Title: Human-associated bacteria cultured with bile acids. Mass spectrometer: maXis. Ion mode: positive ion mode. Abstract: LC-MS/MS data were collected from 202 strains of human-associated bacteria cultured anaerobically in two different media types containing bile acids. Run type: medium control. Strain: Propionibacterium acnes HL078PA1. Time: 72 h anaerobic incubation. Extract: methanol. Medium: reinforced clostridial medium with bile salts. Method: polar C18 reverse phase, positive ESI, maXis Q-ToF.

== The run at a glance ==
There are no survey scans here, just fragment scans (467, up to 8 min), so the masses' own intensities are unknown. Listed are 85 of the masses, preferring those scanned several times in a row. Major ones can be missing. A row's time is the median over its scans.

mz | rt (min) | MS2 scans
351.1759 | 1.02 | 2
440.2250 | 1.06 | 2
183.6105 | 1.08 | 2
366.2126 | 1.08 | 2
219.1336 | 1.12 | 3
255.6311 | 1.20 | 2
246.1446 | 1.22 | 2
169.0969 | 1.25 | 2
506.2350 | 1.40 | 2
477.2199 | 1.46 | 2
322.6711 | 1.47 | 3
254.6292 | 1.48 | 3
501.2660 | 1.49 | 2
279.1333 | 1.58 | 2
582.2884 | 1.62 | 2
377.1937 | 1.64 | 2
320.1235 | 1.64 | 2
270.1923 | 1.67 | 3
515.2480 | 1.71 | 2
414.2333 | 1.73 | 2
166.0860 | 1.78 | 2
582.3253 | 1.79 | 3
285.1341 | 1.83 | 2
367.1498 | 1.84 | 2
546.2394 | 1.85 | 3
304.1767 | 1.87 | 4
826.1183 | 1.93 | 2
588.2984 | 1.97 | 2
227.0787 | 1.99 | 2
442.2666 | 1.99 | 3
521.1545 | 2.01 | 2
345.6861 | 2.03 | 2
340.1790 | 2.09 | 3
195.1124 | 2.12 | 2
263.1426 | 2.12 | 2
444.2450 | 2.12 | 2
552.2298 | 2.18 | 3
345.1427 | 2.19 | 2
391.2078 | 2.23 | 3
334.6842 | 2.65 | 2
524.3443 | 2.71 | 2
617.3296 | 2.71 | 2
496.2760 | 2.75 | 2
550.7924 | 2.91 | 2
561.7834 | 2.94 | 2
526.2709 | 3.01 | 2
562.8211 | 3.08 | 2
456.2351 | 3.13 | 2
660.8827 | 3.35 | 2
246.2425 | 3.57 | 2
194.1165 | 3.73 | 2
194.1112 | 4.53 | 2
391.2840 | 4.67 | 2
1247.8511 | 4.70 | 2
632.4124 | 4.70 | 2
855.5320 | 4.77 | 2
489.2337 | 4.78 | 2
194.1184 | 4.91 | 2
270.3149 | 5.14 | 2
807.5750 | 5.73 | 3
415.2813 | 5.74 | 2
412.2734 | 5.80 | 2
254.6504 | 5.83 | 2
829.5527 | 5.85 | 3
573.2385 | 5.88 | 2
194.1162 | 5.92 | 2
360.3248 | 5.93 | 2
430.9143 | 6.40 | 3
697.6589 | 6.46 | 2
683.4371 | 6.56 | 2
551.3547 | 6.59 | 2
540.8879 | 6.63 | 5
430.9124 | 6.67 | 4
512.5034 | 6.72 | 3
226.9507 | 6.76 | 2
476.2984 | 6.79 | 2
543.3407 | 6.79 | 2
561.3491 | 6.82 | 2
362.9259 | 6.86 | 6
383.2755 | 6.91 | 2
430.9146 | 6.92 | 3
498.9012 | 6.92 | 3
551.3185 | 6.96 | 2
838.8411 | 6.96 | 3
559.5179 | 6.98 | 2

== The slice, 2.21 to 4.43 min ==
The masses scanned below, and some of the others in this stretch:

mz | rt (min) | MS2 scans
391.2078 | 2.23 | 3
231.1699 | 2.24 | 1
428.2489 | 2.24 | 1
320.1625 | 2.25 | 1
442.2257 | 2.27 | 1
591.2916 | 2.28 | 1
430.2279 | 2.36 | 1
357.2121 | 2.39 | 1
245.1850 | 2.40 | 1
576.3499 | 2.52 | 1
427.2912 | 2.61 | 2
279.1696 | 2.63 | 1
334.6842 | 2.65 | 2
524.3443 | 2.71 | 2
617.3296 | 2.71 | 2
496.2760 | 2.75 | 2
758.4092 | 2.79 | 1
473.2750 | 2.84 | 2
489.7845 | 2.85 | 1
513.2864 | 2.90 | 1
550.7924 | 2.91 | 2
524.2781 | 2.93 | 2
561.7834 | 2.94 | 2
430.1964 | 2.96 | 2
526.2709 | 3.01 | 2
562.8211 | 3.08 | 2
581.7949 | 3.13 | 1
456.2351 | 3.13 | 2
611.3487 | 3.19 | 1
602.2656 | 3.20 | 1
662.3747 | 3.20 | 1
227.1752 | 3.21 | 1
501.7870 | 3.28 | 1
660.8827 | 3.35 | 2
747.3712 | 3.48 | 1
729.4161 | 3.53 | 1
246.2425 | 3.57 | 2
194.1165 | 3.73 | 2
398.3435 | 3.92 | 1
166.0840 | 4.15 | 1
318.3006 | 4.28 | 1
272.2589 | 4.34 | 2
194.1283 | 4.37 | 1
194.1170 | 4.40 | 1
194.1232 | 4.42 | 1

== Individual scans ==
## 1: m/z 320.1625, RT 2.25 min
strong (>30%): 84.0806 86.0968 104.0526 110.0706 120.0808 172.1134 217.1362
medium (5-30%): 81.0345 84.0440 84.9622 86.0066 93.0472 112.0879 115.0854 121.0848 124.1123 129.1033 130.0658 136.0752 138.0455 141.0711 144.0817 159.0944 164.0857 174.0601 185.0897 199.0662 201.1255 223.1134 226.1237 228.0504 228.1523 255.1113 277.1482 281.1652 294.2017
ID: Best ion formula, uncertain: C16H22N3O4+. This scan alone may not settle the call.

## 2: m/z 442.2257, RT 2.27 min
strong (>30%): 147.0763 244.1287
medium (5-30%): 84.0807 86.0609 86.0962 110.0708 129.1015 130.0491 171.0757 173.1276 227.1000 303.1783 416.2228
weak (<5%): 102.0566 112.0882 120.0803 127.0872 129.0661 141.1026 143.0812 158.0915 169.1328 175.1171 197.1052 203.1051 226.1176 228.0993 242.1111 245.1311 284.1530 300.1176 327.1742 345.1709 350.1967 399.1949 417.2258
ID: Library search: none. Formula: undetermined. Low-mass fragments fit 171.0757 C7H11N2O3+, 147.0763 C5H11N2O3+, 130.0491 C5H8NO3+, 110.0708 C5H8N3+, 86.0962 C5H12N+, 86.0609 C4H8NO+, 84.0807 C5H10N+.

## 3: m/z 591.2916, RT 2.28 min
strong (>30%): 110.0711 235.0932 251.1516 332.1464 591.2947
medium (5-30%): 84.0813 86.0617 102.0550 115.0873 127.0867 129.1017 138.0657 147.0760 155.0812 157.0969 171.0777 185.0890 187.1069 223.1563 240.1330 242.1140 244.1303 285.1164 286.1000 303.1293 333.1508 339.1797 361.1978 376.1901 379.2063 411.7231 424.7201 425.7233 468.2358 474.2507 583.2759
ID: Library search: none. Formula: undetermined. Low-mass fragments fit 147.0760 C5H11N2O3+, 138.0657 C6H8N3O+, 115.0873 C5H11N2O+, 110.0711 C5H8N3+, 102.0550 C4H8NO2+, 84.0813 C5H10N+.

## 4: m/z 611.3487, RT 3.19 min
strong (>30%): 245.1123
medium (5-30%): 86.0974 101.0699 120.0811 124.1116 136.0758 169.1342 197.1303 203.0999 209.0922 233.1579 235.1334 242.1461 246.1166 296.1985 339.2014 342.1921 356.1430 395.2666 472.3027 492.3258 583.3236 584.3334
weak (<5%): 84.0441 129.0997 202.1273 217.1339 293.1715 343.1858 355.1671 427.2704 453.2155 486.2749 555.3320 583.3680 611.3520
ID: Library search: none. Formula: undetermined. Low-mass fragments fit 169.1342 C9H17N2O+, 136.0758 C8H10NO+, 124.1116 C8H14N+, 120.0811 C8H10N+.

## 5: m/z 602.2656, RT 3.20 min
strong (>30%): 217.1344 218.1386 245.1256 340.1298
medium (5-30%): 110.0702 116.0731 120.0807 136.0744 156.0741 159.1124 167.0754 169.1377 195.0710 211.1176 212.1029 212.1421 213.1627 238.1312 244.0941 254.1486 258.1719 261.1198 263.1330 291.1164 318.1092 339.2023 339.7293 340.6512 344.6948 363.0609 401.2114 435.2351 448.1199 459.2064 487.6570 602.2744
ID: Ion C29H40N5O7S+, likely [M+H]+ of C29H39N5O7S; structure open. This scan alone may not settle the call. (p = 0.88).
Ranked candidates for C29H39N5O7S [M+H]+: CSCCC(NC(=O)C1CCC(=O)N1)C(=O)N1CCCC1C(=O)NC(Cc1ccccc1)C(=O)N1CCCC1C(=O)O (in silico): 0.18; none of these: 0.82
Peak assignments: 120.0807: C8H10N+; 136.0744: C6H8N4+•; 159.1124: C7H15N2O2+; 167.0754: C9H13NS+•; 211.1176: C8H19O6+; 212.1029: C9H14N3O3+; 212.1421: C15H18N+; 213.1627: C16H21+; 217.1344: C13H17N2O+; 254.1486: C12H20N3O3+; 258.1719: C14H20N5+; 261.1198: C9H17N4O5+; 263.1330: C13H19N4S+; 339.2023: C16H27N4O4+; 448.1199: C20H22N3O7S+; 459.2064: C23H31N4O4S+

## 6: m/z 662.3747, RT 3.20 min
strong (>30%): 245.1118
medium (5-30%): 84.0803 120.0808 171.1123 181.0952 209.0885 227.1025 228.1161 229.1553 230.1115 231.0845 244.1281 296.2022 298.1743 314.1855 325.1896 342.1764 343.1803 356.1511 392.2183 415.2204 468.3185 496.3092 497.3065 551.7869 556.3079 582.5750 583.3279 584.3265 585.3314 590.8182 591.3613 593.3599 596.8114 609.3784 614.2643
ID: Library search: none. Formula: undetermined. Precursor loses C6H6 to 584.3265. Low-mass fragments fit 120.0808 C8H10N+, 84.0803 C5H10N+.

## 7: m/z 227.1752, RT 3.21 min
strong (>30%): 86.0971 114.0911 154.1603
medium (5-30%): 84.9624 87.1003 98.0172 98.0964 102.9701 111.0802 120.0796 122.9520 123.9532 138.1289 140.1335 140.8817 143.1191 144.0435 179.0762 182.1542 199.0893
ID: Ion C12H23N2O2+, likely [M+H]+ of C12H22N2O2; structure open. (p = 0.93). Likely class: Carboxylic acids and derivatives. This scan alone may not settle the call.
Ranked candidates for C12H22N2O2 [M+H]+: Cyclo(L-leucyl-leucyl), CC(C)CC1NC(=O)C(CC(C)C)NC1=O: 0.46; Cyclo-(Leu-Ile), CCC(C)C1N=C(O)C(CC(C)C)N=C1O: 0.04; none of these: 0.50
Peak assignments: 86.0971: C5H12N+; 98.0964: C6H12N+; 111.0802: C7H11O+; 114.0911: C6H12NO+; 182.1542: C11H20NO+

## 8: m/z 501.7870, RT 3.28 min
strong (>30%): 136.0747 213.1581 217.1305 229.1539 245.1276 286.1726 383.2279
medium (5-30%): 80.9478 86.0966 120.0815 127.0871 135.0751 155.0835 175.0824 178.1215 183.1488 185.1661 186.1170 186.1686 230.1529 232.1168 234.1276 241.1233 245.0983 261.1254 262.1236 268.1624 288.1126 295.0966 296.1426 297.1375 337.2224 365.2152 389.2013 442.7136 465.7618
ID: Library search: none. Formula: undetermined. Precursor loses C3H9N to 442.7136. Low-mass fragments fit 127.0871 C6H11N2O+, 120.0815 C8H10N+, 86.0966 C5H12N+.

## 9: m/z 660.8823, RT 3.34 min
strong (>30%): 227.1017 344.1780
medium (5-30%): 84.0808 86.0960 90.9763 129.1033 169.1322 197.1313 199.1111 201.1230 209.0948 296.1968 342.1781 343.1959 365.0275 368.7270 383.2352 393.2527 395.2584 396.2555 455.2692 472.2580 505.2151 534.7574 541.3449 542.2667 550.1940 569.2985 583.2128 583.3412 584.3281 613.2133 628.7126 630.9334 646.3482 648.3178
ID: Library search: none. Formula: undetermined. Low-mass fragments fit 86.0960 C5H12N+, 84.0808 C5H10N+.

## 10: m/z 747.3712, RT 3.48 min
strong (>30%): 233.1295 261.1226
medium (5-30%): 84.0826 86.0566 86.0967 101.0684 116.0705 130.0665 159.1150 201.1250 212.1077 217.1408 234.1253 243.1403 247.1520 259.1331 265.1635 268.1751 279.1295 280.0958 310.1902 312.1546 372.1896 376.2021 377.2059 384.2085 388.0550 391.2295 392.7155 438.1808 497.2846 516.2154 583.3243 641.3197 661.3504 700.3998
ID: Ion C39H51N6O9+, likely [M+H]+ of C39H50N6O9; structure open. This scan alone may not settle the call. (p = 0.80).
Peak assignments: 86.0967: C5H12N+; 116.0705: C5H10NO2+; 212.1077: C14H14NO+; 217.1408: C7H17N6O2+; 233.1295: C13H17N2O2+; 234.1253: C14H18O3+•; 247.1520: C8H19N6O3+; 259.1331: C16H19O3+; 261.1226: C14H17N2O3+; 265.1635: C12H25O6+; 268.1751: C11H26NO6+; 279.1295: C9H19N4O6+; 280.0958: C17H14NO3+; 312.1546: C14H22N3O5+; 377.2059: C20H29N2O5+; 391.2295: C15H31N6O6+; 438.1808: C27H24N3O3+; 516.2154: C29H30N3O6+

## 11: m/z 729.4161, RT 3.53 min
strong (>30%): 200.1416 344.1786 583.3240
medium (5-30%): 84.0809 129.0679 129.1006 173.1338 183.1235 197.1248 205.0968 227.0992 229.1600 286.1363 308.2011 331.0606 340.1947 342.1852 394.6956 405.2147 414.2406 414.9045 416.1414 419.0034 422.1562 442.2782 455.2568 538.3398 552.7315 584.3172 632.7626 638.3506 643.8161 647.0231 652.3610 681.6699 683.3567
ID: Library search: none. Formula: undetermined. Precursor loses C3H9NO2 to 638.3506. Low-mass fragments fit 84.0809 C5H10N+.

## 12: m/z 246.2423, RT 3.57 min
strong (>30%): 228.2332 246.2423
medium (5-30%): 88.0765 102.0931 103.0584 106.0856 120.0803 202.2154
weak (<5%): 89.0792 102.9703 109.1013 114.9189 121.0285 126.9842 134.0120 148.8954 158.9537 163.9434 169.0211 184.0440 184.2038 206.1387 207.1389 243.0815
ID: Ion formula C14H32NO2+; adduct and structure open. This scan alone may not settle the call. (p = 0.98).
Peak assignments: 88.0765: C4H10NO+; 106.0856: C4H12NO2+; 109.1013: C8H13+; 202.2154: C12H28NO+; 228.2332: C14H30NO+; 246.2423: precursor

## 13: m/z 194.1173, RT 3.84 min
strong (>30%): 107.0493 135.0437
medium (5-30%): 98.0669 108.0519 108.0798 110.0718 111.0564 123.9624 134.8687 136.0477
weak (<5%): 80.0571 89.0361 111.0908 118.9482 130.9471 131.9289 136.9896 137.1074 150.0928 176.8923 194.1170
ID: Best ion formula, uncertain: C11H16NO2+. This scan alone may not settle the call. (p = 0.90).
Peak assignments: 107.0493: C7H7O+; 108.0798: C7H10N+; 135.0437: C8H7O2+; 194.1170: precursor

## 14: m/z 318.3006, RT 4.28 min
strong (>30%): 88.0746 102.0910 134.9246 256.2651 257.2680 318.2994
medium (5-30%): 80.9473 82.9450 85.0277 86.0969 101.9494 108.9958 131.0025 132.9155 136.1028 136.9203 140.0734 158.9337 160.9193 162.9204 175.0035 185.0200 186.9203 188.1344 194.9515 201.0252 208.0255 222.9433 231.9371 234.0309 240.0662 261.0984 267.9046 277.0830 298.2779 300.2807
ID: Best ion formula, uncertain: C18H40NO3+. Some main peaks are unassigned, so the spectrum may be mixed.

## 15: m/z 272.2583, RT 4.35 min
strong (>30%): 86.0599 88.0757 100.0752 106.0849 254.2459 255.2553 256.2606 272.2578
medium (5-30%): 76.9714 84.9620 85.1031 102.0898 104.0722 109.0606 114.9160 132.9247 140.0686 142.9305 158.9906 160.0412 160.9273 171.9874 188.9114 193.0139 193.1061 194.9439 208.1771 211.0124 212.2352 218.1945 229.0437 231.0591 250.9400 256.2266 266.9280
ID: Ion C16H34NO2+, likely [M+H]+ of C16H33NO2; structure open.

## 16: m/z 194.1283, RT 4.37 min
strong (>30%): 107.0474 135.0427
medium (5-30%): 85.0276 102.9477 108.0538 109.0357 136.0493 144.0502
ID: Best ion formula, uncertain: C10H16N3O+. The call may need more than this one scan.

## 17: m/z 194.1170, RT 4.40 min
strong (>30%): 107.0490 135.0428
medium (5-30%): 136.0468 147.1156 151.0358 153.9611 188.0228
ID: Ion formula C11H16NO2+; adduct and structure open. This scan alone may not settle the call.

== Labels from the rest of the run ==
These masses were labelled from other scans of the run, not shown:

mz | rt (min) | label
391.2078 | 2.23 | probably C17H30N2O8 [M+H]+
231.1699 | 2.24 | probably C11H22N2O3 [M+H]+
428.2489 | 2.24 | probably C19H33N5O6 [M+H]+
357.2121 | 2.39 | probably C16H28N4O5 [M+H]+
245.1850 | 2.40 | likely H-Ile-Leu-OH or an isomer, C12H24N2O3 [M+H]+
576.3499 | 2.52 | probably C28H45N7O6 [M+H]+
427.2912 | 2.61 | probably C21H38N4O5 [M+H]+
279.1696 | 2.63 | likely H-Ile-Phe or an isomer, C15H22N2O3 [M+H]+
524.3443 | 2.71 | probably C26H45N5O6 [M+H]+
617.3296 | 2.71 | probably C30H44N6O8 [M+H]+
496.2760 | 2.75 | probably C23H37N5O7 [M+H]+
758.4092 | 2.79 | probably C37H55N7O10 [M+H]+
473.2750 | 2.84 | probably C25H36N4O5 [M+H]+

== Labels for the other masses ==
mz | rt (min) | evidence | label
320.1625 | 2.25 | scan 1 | tentatively C16H22N3O4+
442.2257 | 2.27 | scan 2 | unlabelled
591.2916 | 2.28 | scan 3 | unlabelled
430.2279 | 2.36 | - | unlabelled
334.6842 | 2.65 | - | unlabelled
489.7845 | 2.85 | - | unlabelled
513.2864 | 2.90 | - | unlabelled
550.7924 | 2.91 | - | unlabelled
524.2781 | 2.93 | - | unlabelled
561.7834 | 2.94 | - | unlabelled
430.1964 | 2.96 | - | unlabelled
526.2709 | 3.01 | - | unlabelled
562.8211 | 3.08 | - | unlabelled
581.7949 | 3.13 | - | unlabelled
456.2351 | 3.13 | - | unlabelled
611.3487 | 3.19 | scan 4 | unlabelled
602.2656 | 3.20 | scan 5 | probably C29H39N5O7S [M+H]+
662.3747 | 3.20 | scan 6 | unlabelled
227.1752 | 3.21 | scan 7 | probably C12H22N2O2 [M+H]+
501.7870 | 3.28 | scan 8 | unlabelled
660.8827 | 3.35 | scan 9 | unlabelled
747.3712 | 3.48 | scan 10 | probably C39H50N6O9 [M+H]+
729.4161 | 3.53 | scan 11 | unlabelled
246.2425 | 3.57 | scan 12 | probably C14H32NO2+
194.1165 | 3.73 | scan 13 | tentatively C11H16NO2+
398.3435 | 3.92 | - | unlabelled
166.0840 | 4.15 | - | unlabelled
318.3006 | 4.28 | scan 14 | tentatively C18H40NO3+ (the spectrum may be mixed)
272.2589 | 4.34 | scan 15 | probably C16H33NO2 [M+H]+
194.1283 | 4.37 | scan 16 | tentatively C10H16N3O+
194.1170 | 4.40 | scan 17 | probably C11H16NO2+
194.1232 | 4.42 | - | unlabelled